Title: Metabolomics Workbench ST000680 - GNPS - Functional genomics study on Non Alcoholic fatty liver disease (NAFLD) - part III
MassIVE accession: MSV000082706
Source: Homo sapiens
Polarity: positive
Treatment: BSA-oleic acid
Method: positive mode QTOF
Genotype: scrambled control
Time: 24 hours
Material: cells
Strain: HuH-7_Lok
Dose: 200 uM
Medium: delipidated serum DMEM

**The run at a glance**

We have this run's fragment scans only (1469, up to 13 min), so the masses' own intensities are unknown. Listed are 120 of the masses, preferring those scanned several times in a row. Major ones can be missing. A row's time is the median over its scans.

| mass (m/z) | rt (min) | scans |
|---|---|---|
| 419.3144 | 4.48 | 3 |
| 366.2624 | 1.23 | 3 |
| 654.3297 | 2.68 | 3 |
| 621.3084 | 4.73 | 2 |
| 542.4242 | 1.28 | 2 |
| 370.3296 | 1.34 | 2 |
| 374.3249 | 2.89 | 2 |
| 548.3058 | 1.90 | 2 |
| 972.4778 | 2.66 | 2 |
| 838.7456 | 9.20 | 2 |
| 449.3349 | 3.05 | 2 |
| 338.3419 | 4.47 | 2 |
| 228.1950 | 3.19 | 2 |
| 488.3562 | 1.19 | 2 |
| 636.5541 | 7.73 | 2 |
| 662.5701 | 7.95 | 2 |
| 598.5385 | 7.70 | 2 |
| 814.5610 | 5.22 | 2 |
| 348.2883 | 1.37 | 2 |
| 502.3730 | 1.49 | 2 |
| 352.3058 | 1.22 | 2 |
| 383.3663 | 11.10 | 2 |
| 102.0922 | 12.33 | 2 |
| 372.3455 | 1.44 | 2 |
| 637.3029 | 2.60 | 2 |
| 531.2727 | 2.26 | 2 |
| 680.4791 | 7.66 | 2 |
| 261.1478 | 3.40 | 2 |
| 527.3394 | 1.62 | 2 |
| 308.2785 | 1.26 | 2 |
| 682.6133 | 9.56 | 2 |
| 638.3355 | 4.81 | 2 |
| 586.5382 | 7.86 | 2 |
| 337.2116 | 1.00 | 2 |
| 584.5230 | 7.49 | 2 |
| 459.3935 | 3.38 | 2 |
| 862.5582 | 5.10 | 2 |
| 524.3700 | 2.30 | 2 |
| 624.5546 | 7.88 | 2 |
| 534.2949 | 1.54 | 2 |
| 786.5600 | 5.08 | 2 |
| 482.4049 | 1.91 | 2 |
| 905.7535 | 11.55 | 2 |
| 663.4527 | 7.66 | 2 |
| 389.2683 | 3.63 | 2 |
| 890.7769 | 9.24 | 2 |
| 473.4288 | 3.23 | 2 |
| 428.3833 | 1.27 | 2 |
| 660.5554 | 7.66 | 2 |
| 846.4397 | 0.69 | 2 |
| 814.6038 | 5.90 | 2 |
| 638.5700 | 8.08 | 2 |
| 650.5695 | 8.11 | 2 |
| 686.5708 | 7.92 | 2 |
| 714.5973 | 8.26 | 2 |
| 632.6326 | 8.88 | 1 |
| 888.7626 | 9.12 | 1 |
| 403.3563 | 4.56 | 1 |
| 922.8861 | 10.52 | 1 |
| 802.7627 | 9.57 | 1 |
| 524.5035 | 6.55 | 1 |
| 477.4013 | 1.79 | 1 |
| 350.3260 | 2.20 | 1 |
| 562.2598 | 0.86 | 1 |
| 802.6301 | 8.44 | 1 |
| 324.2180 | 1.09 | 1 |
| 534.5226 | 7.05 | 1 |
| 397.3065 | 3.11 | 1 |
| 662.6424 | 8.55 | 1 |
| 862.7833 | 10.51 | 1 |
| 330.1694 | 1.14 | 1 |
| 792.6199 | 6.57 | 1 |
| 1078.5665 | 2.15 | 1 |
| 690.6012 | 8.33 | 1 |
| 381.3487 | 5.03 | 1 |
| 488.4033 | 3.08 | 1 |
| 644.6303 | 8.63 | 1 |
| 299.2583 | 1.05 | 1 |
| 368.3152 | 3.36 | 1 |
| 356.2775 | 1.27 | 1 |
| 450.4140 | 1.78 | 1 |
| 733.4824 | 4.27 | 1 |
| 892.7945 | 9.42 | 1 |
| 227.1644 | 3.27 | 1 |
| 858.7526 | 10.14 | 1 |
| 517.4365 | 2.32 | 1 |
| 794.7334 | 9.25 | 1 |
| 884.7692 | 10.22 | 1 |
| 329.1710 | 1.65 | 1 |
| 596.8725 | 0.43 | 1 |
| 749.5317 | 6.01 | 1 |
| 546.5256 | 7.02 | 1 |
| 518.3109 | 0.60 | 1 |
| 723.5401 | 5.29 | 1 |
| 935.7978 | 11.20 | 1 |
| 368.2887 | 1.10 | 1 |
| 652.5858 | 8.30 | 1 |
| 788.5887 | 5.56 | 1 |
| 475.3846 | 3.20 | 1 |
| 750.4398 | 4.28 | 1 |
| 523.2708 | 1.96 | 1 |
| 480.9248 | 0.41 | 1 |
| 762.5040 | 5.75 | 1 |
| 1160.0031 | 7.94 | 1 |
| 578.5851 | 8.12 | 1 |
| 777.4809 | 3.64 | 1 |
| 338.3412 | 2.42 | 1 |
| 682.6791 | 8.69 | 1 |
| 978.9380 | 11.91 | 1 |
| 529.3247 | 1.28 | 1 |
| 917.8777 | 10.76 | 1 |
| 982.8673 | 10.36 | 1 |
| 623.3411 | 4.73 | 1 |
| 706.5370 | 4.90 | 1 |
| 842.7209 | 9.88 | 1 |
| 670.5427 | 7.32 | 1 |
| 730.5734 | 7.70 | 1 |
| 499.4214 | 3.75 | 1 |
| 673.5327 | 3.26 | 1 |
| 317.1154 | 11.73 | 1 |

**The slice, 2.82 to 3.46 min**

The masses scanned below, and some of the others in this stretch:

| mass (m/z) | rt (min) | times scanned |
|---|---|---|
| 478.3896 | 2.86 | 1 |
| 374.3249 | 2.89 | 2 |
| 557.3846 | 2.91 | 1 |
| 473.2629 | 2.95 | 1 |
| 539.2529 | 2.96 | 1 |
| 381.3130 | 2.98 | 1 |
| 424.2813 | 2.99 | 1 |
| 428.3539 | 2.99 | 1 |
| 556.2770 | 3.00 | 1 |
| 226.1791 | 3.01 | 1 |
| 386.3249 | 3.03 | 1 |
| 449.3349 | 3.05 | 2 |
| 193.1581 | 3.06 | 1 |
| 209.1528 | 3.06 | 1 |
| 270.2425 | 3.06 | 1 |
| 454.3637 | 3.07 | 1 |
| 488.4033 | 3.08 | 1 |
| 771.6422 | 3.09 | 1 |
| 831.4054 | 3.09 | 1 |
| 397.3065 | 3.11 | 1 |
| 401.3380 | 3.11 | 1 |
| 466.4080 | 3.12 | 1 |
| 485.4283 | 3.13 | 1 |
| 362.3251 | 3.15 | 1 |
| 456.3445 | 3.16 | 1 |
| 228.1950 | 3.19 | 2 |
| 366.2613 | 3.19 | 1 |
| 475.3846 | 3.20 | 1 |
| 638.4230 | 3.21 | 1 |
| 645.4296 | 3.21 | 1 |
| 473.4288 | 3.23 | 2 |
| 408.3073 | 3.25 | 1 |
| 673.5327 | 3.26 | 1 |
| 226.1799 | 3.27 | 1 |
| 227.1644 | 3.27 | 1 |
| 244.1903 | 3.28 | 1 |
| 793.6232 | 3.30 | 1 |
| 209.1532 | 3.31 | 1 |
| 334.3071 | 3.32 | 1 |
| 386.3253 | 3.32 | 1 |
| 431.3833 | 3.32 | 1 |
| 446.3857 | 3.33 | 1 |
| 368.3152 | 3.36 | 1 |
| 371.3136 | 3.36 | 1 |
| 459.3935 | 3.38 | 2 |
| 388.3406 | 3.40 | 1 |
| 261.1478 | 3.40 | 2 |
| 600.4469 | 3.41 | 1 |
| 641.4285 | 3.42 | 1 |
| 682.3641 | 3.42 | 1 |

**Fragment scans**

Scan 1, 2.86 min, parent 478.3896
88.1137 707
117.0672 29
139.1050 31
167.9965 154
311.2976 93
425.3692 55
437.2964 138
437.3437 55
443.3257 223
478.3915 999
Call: The ion is C29H52NO4+. A better scan would help confirm this.

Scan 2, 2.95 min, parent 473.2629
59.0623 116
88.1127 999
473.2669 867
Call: Low-mass fragments fit 88.1127 C5H14N+. Ranked ion formulas (unconfirmed): C26H37N2O6+, score 0.11.

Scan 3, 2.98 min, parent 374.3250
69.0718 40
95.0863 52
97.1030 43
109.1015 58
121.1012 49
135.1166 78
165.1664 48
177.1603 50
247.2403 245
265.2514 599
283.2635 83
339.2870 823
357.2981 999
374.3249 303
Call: Tentatively the lipid MG 18:1 (C21H40O4, [M+NH4]+). Another ion of the same compound would help confirm this. Confidence 0.55.
Assigned peaks: 95.0863: C7H11+ | 109.1015: C8H13+ | 121.1012: C9H13+ | 135.1166: C10H15+ | 265.2514: C18H33O+ | 283.2635: C18H35O2+ (C3H9NO2 lost) | 357.2981: C21H41O4+ (NH3 lost) | 374.3249: C21H44NO4+ (precursor)

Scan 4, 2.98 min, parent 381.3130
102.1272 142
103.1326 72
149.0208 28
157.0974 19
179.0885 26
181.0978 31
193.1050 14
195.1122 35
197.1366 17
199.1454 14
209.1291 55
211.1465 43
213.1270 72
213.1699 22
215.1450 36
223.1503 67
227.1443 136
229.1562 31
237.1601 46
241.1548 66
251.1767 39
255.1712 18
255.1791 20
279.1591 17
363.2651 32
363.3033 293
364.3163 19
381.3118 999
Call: Mass differences fit H2O to 363.3033. Low-mass fragments fit 102.1272 C6H16N+.

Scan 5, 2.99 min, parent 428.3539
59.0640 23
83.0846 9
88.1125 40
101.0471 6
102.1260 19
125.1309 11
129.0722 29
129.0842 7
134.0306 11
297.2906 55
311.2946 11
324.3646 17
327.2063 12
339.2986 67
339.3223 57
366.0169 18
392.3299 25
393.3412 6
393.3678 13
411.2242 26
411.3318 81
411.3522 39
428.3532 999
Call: Low-mass fragments fit 88.1125 C5H14N+, 83.0846 C6H11+.

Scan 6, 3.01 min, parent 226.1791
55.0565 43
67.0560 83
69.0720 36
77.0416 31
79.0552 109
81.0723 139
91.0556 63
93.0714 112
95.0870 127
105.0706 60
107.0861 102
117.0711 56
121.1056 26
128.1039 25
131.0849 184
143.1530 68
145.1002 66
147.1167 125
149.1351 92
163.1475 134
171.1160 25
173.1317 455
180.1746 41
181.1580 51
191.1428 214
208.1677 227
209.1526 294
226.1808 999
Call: The ion is C13H24NO2+. Confidence 1.00.
Assigned peaks: 105.0706: C8H9+ | 107.0861: C8H11+ (C5H13NO2 lost) | 131.0849: C10H11+ | 145.1002: C11H13+ | 147.1167: C11H15+ | 163.1475: C12H19+ (CH5NO2 lost) | 173.1317: C13H17+ (2 H2O + NH3 lost) | 180.1746: C12H22N+ (CH2O2 lost) | 181.1580: C12H21O+ (CH3NO lost) | 191.1428: C13H19O+ (H2O + NH3 lost) | 209.1526: C13H21O2+ (NH3 lost) | 226.1808: C13H24NO2+ (precursor)

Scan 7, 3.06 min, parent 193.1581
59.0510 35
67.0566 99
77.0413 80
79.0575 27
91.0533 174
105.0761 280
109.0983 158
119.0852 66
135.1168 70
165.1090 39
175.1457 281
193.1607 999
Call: Low-mass fragments fit 135.1168 C10H15+, 119.0852 C9H11+, 91.0533 C7H7+.

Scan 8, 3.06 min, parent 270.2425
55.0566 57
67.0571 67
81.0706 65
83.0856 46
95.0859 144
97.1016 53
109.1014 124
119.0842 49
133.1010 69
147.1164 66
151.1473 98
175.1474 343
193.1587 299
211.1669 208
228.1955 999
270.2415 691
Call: The ion is C16H32NO2+. Confidence 0.98.
Assigned peaks: 81.0706: C6H9+ (C10H23NO2 lost) | 83.0856: C6H11+ (C10H21NO2 lost) | 95.0859: C7H11+ (C9H21NO2 lost) | 97.1016: C7H13+ (C9H19NO2 lost) | 109.1014: C8H13+ (C8H19NO2 lost) | 133.1010: C10H13+ | 147.1164: C11H15+ | 151.1473: C11H19+ (C5H13NO2 lost) | 175.1474: C13H19+ | 193.1587: C13H21O+ | 228.1955: C13H26NO2+ (C3H6 lost) | 270.2415: C16H32NO2+ (precursor)

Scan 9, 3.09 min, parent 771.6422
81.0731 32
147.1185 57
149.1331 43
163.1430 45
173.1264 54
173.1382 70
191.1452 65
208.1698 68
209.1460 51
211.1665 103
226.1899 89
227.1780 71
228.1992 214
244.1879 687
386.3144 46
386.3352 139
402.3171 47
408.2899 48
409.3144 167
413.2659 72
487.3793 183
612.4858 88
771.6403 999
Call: Low-mass fragments fit 163.1430 C7H19N2O2+, 149.1331 C11H17+.

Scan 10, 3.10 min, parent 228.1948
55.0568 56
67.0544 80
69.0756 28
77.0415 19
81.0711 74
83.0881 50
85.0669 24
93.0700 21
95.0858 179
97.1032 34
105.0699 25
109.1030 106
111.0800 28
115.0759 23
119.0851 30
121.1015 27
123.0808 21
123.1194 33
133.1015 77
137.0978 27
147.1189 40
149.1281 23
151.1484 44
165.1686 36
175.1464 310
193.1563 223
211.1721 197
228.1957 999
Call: The ion is C13H26NO2+. A better scan would help confirm this.

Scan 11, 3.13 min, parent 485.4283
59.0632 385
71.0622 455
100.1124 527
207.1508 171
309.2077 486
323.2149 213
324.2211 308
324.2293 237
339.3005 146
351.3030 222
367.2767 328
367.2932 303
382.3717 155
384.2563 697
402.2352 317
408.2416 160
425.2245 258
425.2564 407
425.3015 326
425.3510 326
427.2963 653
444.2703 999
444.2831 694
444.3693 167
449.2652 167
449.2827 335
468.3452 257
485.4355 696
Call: Low-mass fragments fit 100.1124 C6H14N+.

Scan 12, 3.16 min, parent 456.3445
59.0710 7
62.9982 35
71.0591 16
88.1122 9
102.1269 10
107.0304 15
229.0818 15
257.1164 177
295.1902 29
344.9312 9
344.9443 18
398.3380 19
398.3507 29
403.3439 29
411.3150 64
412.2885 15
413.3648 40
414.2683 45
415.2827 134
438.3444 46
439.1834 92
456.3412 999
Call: Low-mass fragments fit 102.1269 C6H16N+, 88.1122 C5H14N+.

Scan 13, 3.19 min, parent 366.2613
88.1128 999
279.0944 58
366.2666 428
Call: Low-mass fragments fit 88.1128 C5H14N+. Ranked ion formulas (unconfirmed): C21H36NO4+, score 0.35.

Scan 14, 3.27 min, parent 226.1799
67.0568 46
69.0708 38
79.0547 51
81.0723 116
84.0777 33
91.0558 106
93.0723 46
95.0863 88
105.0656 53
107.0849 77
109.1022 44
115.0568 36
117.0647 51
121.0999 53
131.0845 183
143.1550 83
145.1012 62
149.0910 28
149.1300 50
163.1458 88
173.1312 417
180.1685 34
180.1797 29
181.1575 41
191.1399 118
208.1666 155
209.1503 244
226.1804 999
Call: The ion is C13H24NO2+. A better scan would help confirm this.

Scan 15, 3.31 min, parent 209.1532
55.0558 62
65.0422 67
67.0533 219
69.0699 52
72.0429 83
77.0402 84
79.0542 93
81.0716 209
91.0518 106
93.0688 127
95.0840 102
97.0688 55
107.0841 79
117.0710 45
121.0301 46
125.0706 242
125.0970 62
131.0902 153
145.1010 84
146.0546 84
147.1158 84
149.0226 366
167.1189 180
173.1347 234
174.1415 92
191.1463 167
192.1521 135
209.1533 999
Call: The ion is C13H21O2+.

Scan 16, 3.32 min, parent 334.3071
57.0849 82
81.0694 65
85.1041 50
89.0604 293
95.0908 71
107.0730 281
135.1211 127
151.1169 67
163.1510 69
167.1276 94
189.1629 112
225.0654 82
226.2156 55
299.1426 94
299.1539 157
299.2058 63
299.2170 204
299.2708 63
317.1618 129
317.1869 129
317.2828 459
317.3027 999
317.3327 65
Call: Low-mass fragments fit 89.0604 C4H9O2+, 81.0694 C6H9+.

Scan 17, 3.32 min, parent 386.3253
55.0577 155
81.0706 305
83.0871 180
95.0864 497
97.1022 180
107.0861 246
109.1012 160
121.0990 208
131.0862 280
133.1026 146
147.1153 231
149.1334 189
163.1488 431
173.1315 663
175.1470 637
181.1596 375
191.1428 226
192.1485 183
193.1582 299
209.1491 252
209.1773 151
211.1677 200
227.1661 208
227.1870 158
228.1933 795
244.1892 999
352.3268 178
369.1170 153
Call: Tentative composition C22H44NO4+. A better scan would help confirm this. Confidence 0.78.
Assigned peaks: 81.0706: C6H9+ | 95.0864: C7H11+ | 107.0861: C8H11+ | 109.1012: C8H13+ | 131.0862: C10H11+ | 163.1488: C12H19+ | 173.1315: C13H17+ | 175.1470: C13H19+ | 181.1596: C12H21O+ | 191.1428: C13H19O+ | 193.1582: C13H21O+ | 244.1892: C13H26NO3+ (C9H18O lost)

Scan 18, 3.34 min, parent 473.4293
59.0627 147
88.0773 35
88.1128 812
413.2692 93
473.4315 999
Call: Low-mass fragments fit 88.1128 C5H14N+. Ranked ion formulas (unconfirmed): C27H57N2O4+, score 0.23.

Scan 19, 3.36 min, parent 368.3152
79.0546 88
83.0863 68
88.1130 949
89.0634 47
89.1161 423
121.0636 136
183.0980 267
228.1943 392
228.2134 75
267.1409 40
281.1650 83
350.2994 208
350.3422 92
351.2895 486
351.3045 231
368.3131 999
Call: Tentative composition C22H42NO3+.

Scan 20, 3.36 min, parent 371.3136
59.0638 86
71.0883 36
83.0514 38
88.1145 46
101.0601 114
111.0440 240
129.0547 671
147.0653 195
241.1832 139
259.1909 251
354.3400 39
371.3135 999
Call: Neutral formula C22H42O4 ([M+H]+); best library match Di(2-ethylhexyl) adipate, SMILES CCCCC(CC)COC(=O)CCCCC(=O)OCC(CC)CCCC.
Assigned peaks: 101.0601: C5H9O2+ | 111.0440: C6H7O2+ | 129.0547: C6H9O3+ | 147.0653: C6H11O4+ | 259.1909: C14H27O4+ (piece *OC(=O)CCCCC(=O)OCC(CC)CCCC) | 371.3135: C22H43O4+ (precursor)

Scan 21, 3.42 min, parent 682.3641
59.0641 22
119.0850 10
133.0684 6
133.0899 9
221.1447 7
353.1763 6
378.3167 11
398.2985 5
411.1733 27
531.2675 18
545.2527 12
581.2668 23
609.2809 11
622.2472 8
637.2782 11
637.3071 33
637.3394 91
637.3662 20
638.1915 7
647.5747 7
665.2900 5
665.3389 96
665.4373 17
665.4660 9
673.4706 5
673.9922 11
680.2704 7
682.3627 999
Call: Mass differences fit NH3 to 665.3389, C2H7N to 637.3071. Low-mass fragments fit 119.0850 C9H11+. Ranked ion formulas (unconfirmed): C44H48N3O4+, score 0.20; C41H49FN3O5+, score 0.15; C39H51F3N3O2S+, score 0.10.

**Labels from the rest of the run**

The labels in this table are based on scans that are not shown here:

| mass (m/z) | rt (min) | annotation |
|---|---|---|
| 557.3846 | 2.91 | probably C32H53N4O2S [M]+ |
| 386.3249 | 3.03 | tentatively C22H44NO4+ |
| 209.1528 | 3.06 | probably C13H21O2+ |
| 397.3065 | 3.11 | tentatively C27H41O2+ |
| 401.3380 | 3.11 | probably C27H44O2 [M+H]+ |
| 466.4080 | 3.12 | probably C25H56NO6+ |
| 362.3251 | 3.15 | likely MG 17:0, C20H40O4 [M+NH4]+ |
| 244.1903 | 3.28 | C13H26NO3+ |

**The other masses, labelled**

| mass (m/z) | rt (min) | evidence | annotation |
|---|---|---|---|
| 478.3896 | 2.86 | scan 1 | probably C29H52NO4+ |
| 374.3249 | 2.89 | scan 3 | tentatively MG 18:1, C21H40O4 [M+NH4]+ |
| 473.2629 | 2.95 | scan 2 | unknown |
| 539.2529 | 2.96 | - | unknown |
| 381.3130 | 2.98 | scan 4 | unknown |
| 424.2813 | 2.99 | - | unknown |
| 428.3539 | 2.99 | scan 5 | unknown |
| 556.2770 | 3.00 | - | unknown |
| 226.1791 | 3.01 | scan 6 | C13H24NO2+ |
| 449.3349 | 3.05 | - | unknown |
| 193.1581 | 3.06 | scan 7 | unknown |
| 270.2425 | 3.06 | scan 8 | C16H32NO2+ |
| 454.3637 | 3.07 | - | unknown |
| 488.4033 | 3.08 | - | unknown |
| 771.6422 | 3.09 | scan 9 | unknown |
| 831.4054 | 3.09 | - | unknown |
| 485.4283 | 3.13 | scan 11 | unknown |
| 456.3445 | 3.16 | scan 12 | unknown |
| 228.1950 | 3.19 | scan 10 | probably C13H26NO2+ |
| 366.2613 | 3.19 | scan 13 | unknown |
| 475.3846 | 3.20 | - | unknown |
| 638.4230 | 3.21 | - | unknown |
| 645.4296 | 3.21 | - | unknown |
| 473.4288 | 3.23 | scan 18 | unknown |
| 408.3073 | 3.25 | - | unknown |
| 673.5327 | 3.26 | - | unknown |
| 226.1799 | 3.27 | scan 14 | probably C13H24NO2+ |
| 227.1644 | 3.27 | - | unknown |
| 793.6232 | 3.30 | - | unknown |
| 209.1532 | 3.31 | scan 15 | probably C13H21O2+ |
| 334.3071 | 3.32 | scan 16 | unknown |
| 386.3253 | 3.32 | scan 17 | tentatively C22H44NO4+ |
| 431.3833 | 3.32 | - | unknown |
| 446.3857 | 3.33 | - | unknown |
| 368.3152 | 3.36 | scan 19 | tentatively C22H42NO3+ |
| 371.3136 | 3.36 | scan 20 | putatively Di(2-ethylhexyl) adipate, C22H42O4 [M+H]+, usually a lab contaminant |
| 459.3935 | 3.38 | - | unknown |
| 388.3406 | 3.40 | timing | probably [M+NH4]+ of the molecule that gives 371.3136 (putatively Di(2-ethylhexyl) adipate), usually a lab contaminant |
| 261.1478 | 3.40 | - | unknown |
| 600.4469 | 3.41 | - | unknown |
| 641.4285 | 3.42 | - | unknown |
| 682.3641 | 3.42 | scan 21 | unknown |

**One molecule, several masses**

- At 3.36 min, 2 masses probably come from one molecule, putatively Di(2-ethylhexyl) adipate (C22H42O4), usually a lab contaminant: 371.3136 [M+H]+ and 388.3406 [M+NH4]+.